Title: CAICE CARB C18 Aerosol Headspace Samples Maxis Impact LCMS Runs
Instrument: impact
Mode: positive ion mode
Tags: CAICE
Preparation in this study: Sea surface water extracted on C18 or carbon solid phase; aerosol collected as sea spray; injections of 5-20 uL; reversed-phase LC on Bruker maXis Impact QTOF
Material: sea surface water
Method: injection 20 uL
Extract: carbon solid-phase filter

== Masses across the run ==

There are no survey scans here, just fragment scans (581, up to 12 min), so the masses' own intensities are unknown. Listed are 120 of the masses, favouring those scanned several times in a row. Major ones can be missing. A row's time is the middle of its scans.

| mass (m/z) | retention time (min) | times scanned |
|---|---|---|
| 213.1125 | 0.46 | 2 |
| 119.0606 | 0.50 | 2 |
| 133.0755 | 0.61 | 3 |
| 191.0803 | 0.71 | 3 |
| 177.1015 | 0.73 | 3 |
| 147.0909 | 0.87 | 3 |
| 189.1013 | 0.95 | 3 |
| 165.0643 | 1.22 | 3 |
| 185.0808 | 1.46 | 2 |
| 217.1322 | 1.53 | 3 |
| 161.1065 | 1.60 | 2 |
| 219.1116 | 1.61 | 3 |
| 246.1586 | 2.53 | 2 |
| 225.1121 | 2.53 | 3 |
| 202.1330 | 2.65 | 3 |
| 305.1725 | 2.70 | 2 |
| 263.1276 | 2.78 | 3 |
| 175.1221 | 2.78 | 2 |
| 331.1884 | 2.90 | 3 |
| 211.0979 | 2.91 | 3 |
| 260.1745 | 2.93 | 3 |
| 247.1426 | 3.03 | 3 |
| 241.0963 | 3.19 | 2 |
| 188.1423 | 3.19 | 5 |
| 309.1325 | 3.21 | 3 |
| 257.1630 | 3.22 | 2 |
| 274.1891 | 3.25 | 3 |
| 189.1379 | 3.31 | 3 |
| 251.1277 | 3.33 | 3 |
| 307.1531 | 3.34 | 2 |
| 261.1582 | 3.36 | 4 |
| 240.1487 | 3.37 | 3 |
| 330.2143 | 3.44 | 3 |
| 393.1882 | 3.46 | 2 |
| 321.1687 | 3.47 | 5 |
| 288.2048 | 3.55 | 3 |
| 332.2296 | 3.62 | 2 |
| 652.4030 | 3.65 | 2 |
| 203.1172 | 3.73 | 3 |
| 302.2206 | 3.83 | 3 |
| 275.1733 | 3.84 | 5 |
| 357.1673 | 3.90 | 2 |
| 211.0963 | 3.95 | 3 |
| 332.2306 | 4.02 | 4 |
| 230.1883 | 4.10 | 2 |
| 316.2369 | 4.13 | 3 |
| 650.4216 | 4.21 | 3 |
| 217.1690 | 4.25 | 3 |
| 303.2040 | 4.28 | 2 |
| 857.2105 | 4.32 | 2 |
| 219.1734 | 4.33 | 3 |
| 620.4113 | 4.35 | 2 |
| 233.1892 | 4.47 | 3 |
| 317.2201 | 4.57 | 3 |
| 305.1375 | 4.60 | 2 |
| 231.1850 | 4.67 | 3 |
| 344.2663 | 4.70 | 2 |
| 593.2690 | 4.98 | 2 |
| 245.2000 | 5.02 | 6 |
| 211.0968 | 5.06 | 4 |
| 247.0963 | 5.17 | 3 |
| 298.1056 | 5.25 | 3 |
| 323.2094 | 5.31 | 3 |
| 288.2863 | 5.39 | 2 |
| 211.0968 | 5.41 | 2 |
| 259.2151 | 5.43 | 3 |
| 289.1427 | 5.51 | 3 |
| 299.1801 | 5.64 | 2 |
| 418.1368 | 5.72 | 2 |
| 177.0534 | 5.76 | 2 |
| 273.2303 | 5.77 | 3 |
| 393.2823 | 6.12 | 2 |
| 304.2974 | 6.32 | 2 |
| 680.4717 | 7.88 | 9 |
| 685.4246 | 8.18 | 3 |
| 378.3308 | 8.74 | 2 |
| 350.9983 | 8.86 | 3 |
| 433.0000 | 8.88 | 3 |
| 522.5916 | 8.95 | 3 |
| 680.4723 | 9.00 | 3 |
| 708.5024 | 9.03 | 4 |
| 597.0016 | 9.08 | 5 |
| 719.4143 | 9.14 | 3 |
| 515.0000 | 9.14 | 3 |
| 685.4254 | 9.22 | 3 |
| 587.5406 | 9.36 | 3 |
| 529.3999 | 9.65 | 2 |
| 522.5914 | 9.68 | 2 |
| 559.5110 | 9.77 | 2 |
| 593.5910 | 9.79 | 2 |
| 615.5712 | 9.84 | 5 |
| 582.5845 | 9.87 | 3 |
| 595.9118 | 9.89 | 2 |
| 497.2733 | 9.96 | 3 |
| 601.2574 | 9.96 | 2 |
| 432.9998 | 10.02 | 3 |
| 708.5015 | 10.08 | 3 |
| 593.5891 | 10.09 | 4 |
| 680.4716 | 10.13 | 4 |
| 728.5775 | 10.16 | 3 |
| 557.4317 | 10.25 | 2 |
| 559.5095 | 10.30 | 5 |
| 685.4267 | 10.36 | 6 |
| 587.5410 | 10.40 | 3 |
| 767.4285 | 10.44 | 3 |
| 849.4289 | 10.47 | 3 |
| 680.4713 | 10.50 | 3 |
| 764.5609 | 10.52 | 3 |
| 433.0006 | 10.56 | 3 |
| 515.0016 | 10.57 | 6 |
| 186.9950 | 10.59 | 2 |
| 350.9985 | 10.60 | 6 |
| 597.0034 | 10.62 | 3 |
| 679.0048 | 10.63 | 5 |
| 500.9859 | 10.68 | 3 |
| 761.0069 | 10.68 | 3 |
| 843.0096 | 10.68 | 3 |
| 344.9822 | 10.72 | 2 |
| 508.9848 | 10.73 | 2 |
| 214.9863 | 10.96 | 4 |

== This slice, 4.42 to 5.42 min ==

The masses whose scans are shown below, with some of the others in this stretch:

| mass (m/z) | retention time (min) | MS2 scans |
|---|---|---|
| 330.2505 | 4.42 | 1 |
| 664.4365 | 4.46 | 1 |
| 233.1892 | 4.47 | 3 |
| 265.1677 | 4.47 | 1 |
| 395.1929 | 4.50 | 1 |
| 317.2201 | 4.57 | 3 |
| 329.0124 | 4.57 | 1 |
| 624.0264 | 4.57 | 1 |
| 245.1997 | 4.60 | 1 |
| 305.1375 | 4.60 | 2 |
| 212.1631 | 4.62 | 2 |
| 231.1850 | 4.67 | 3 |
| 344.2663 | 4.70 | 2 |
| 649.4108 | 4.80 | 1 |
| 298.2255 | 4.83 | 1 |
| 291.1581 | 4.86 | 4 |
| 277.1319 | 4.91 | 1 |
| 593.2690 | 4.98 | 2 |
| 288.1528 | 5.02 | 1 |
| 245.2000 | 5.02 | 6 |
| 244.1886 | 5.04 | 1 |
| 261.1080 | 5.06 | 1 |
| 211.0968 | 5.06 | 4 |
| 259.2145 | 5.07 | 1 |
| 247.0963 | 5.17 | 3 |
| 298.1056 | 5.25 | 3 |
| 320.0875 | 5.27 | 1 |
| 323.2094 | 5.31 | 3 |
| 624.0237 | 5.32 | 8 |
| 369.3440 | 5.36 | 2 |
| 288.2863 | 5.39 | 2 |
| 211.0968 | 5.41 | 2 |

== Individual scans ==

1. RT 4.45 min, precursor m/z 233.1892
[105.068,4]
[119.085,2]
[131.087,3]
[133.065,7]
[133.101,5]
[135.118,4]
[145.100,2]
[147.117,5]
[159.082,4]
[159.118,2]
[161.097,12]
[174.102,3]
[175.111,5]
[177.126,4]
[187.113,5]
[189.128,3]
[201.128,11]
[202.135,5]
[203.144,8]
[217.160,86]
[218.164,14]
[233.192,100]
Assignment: Ion C16H25O+, likely [M+H]+ of C16H24O; structure open.
Possible structures for C16H24O [M+H]+ (probability): 1-(3,5-ditert-butylphenyl)ethanone, CC(=O)c1cc(C(C)(C)C)cc(C(C)(C)C)c1 (0.10); something else (0.90)
Peak assignments: 217.160: C15H21O+ (loss of CH4); 203.144: C14H19O+ (loss of C2H6); 177.126: C12H17O+ (loss of C4H8); 175.111: C12H15O+ (loss of C4H10); 161.097: C11H13O+ (loss of C5H12); 147.117: C11H15+ (loss of C5H10O); 135.118: C10H15+ (loss of C6H10O); 133.101: C10H13+ (loss of C6H12O); 133.065: C9H9O+ (loss of C7H16); 105.068: C8H9+ (loss of C8H16O)

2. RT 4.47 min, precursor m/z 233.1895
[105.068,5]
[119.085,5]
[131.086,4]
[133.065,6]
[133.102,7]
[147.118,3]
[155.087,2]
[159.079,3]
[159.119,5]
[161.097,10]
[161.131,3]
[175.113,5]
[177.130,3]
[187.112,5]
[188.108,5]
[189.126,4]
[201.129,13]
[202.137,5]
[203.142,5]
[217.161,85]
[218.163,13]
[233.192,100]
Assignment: Ion C16H25O+, likely [M+H]+ of C16H24O; structure open.
Possible structures for C16H24O [M+H]+ (probability): 1-(3,5-ditert-butylphenyl)ethanone, CC(=O)c1cc(C(C)(C)C)cc(C(C)(C)C)c1 (0.10); something else (0.90)
Peak assignments: 233.192: C16H25O+ (precursor); 217.161: C15H21O+ (loss of CH4); 203.142: C14H19O+ (loss of C2H6); 189.126: C13H17O+ (loss of C3H8); 175.113: C12H15O+ (loss of C4H10); 161.097: C11H13O+ (loss of C5H12); 133.102: C10H13+ (loss of C6H12O); 133.065: C9H9O+ (loss of C7H16); 131.086: C10H11+ (loss of C6H14O); 119.085: C9H11+ (loss of C7H14O); 105.068: C8H9+ (loss of C8H16O)

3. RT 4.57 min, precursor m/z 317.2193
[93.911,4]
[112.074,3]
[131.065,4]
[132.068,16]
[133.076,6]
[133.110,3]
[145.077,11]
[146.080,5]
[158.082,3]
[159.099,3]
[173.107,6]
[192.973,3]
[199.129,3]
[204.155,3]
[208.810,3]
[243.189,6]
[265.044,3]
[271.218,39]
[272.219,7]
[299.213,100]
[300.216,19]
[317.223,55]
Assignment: Ion C19H29N2O2+, likely [M+H]+ of C19H28N2O2; structure open.
Possible structures for C19H28N2O2 [M+H]+ (probability): O=C(O)CCCCCCCCCCCc1nc2ccccc2[nH]1 (in silico) (0.22); something else (0.78)
Peak assignments: 317.223: C19H29N2O2+ (precursor); 299.213: C19H27N2O+ (loss of H2O); 271.218: C18H27N2+ (loss of CH2O2); 173.107: C11H13N2+ (loss of C8H16O2); 145.077: C9H9N2+ (loss of C10H20O2); 133.076: C8H9N2+ (loss of C11H20O2)

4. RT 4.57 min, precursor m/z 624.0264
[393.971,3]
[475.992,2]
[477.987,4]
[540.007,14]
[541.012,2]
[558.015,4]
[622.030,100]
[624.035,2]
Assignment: Reads as inorganic or metal-containing ion. A better scan would help confirm this.

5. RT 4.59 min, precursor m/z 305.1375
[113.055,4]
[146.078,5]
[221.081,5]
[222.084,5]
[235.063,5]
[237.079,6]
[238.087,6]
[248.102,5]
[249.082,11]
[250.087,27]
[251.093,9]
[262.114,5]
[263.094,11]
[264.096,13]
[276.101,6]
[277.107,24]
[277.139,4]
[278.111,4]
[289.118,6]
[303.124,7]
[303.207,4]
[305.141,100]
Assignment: Mass differences fit C2H4 to 277.107, C3H6 to 263.094, C5H8 to 237.079.

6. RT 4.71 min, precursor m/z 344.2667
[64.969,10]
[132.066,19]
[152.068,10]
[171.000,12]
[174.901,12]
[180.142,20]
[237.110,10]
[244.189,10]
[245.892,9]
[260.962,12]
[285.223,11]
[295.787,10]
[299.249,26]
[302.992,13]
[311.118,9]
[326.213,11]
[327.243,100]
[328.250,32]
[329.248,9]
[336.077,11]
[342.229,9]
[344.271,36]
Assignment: Ranked ion formulas (unconfirmed): C21H34N3O+, score 0.65. Top candidate: [M+H]+ of C21H33N3O. Under C21H34N3O+: fragment formulas: 327.243 C21H31N2O+, 299.249 C20H31N2+, 285.223 C20H29O+. Mass differences fit NH3 to 327.243, CH3NO to 299.249.

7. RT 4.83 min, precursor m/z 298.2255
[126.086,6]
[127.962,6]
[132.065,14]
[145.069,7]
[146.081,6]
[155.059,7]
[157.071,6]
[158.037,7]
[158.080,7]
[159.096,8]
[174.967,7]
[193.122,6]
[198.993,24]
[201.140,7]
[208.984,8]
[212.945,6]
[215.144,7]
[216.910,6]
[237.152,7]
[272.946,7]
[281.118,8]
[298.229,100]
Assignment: Not annotated.

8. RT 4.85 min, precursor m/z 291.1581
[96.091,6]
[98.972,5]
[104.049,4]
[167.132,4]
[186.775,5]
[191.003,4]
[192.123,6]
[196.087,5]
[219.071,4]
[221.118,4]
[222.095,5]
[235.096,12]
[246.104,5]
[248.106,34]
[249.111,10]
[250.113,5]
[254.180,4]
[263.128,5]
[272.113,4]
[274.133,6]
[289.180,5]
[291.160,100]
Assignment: Mass differences fit NH3 to 274.133, C2H4 to 263.128, C2H7N to 246.104, C4H8 to 235.096.

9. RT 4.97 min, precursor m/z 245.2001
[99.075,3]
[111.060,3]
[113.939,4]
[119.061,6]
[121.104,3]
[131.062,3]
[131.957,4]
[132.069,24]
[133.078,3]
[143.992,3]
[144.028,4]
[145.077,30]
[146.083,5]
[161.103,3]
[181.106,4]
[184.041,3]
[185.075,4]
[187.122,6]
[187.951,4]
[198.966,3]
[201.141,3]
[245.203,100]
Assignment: Ion C16H25N2+, likely [M+H]+ of C16H24N2; structure open.
Possible structures for C16H24N2 [M+H]+ (probability): 2-nonyl-1H-benzimidazole, CCCCCCCCCc1nc2ccccc2[nH]1 (0.20); 3-octyl-1-pyrrol-1-ylpyrrole, CCCCCCCCc1ccn(-n2cccc2)c1 (0.03); something else (0.77)
Peak assignments: 245.203: C16H25N2+ (precursor); 187.122: C12H15N2+ (loss of C4H10); 145.077: C9H9N2+ (loss of C7H16); 133.078: C8H9N2+ (loss of C8H16); 131.062: C8H7N2+ (loss of C8H18); 119.061: C7H7N2+ (loss of C9H18)

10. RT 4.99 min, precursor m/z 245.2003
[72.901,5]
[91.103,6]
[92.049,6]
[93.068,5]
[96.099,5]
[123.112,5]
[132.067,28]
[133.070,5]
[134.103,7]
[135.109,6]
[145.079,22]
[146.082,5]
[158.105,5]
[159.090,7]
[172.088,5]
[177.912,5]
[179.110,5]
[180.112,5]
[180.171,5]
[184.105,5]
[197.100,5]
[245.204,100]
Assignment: Composition C16H25N2+; not identified further. A better scan would help confirm this.

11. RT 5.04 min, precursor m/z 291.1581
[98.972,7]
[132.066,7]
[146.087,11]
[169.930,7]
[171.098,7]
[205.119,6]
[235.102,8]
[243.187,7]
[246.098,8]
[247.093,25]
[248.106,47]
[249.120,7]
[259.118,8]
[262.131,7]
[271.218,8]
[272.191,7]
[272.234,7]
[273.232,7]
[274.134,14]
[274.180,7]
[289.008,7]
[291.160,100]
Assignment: Ranked ion formulas (unconfirmed): C12H24ClN4O2+, score 0.09. Mass differences fit NH3 to 274.134.

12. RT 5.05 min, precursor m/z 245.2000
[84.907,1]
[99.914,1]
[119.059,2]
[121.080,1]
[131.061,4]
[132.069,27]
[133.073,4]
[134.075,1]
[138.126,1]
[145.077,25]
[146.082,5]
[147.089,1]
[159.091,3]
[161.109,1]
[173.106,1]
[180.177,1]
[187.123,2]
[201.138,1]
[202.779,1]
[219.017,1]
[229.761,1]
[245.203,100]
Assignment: Tentatively 2-nonyl-1H-benzimidazole, CCCCCCCCCc1nc2ccccc2[nH]1 (C16H24N2, [M+H]+).
Possible structures for C16H24N2 [M+H]+ (probability): 2-nonyl-1H-benzimidazole, CCCCCCCCCc1nc2ccccc2[nH]1 (0.67); something else (0.33)
Peak assignments: 245.203: C16H25N2+ (precursor); 187.123: C12H15N2+ (loss of C4H10); 159.091: C10H11N2+ (loss of C6H14); 145.077: C9H9N2+ (loss of C7H16); 131.061: C8H7N2+ (loss of C8H18); 119.059: C7H7N2+ (loss of C9H18)

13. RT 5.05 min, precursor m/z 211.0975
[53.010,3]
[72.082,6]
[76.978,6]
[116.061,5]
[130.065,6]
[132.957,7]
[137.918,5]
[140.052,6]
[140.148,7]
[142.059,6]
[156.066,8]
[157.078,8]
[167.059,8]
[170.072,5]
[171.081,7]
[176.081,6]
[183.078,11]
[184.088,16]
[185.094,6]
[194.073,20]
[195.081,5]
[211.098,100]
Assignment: Ion C12H11N4+, likely [M+H]+ of C12H10N4; structure open.
Possible structures for C12H10N4 [M+H]+ (probability): 2,3-Phenazinediamine, Nc1cc2nc3ccccc3nc2cc1N (0.17); something else (0.83)
Peak assignments: 211.098: C12H11N4+ (precursor); 194.073: C12H8N3+ (loss of NH3); 184.088: C11H10N3+ (loss of HCN); 170.072: C10H8N3+ (loss of C2H3N); 167.059: C11H7N2+ (loss of CH4N2); 157.078: C10H9N2+ (loss of C2H2N2); 130.065: C9H8N+ (loss of C3H3N3)

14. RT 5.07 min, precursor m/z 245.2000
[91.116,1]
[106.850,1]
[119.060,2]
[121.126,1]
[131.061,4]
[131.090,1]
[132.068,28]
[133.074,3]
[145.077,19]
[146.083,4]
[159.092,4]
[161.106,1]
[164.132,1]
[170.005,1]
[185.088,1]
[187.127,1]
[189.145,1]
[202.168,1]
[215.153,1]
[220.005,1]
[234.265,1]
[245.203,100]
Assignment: Tentatively 2-nonyl-1H-benzimidazole, CCCCCCCCCc1nc2ccccc2[nH]1 (C16H24N2, [M+H]+).
Possible structures for C16H24N2 [M+H]+ (probability): 2-nonyl-1H-benzimidazole, CCCCCCCCCc1nc2ccccc2[nH]1 (0.67); something else (0.33)
Peak assignments: 245.203: C16H25N2+ (precursor); 159.092: C10H11N2+ (loss of C6H14); 145.077: C9H9N2+ (loss of C7H16); 131.061: C8H7N2+ (loss of C8H18); 119.060: C7H7N2+ (loss of C9H18)

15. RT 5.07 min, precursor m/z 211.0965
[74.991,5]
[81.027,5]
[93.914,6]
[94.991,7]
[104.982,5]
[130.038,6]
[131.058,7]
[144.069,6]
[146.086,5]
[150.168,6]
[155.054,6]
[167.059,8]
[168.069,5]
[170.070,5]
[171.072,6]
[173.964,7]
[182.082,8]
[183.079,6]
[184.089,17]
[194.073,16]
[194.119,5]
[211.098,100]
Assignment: Ion formula probably C12H11N4+.

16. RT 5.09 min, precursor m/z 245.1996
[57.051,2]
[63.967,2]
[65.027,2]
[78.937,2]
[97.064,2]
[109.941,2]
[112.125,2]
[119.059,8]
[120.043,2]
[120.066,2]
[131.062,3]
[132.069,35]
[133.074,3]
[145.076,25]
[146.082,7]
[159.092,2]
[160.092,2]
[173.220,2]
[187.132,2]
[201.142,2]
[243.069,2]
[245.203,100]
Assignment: Tentatively 2-nonyl-1H-benzimidazole, CCCCCCCCCc1nc2ccccc2[nH]1 (C16H24N2, [M+H]+).
Possible structures for C16H24N2 [M+H]+ (probability): 2-nonyl-1H-benzimidazole, CCCCCCCCCc1nc2ccccc2[nH]1 (0.65); something else (0.35)
Peak assignments: 245.203: C16H25N2+ (precursor); 159.092: C10H11N2+ (loss of C6H14); 145.076: C9H9N2+ (loss of C7H16); 131.062: C8H7N2+ (loss of C8H18); 119.059: C7H7N2+ (loss of C9H18)

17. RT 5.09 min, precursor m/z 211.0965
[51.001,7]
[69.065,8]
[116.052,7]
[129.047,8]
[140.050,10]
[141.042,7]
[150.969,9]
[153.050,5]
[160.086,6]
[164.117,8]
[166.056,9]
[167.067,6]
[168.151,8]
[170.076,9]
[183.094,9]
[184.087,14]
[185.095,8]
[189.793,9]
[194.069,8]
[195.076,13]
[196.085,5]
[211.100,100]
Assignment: Ion formula probably C12H11N4+. A better scan would help confirm this.

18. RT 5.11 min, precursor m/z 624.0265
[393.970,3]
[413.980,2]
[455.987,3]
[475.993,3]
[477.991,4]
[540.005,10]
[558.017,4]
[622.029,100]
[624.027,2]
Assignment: Reads as inorganic or metal-containing ion. A better scan would help confirm this.

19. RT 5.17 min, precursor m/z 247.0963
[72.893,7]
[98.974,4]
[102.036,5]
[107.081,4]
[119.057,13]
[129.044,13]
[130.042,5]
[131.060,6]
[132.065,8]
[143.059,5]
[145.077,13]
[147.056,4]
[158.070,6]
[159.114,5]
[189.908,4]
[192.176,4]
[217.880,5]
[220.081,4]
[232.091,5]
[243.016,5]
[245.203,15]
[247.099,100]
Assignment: Ion formula probably C15H11N4+. A better scan would help confirm this.

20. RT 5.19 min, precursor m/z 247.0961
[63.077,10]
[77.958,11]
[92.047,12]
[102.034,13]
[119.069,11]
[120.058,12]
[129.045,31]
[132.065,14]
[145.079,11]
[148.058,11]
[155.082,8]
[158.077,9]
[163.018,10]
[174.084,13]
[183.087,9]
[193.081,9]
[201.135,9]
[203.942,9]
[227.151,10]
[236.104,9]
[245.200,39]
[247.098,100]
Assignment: Ion formula probably C15H11N4+. A better scan would help confirm this.

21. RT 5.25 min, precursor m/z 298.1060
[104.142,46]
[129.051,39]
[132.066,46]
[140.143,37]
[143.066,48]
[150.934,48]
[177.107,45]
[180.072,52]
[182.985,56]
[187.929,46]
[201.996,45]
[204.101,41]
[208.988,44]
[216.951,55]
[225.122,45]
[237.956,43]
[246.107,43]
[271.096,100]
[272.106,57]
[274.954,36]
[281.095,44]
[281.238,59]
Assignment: Mass differences fit HCN to 271.096. By mass alone: 140.143 C9H18N+.

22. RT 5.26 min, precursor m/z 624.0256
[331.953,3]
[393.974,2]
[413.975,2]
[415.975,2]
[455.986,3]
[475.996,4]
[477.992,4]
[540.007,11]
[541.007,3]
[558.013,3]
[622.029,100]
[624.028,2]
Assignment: Reads as inorganic or metal-containing ion. A better scan would help confirm this.

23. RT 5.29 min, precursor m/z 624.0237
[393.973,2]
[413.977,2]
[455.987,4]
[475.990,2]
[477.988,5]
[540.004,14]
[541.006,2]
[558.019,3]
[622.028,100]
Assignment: Reads as inorganic or metal-containing ion. A better scan would help confirm this.

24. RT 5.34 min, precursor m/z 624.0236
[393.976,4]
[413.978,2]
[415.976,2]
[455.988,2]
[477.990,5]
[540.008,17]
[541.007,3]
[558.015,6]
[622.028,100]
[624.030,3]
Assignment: Reads as inorganic or metal-containing ion. A better scan would help confirm this.

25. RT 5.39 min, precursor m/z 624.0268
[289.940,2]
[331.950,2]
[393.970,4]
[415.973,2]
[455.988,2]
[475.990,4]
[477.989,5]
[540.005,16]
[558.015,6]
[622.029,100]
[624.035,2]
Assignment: Reads as inorganic or metal-containing ion. A better scan would help confirm this.

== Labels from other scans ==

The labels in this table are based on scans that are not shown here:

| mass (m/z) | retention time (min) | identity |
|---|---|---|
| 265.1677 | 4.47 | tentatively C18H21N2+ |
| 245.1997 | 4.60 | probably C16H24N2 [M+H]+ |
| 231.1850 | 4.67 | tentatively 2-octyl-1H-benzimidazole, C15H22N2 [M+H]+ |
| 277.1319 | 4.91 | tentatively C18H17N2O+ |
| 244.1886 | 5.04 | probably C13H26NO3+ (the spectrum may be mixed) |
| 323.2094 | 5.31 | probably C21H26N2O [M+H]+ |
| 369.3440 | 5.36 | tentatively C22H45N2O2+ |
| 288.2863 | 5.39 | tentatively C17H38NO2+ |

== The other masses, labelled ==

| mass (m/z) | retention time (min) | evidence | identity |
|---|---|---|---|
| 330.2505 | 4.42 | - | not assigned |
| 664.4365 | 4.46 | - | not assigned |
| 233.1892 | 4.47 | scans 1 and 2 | probably C16H24O [M+H]+ |
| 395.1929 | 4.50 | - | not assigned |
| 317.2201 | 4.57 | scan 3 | probably C19H28N2O2 [M+H]+ |
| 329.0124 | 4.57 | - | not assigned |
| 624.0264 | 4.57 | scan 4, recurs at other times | probably an inorganic or metal-containing ion (perhaps background, or a peak's tail) |
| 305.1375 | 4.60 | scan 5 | not assigned |
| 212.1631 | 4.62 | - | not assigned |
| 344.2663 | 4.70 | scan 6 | not assigned |
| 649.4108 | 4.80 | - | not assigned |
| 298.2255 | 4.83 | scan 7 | not assigned |
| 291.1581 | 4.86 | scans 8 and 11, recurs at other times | not assigned (perhaps background, or a peak's tail) |
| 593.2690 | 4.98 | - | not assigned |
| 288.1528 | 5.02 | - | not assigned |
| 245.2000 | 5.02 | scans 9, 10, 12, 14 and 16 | tentatively 2-nonyl-1H-benzimidazole, C16H24N2 [M+H]+ |
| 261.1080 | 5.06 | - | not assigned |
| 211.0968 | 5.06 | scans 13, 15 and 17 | probably C12H10N4 [M+H]+ |
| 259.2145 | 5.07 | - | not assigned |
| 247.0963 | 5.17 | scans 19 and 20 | tentatively C15H11N4+ |
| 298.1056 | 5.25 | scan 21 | not assigned |
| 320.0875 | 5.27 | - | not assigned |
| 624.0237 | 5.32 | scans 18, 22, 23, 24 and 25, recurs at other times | probably an inorganic or metal-containing ion (perhaps background, or a peak's tail) |
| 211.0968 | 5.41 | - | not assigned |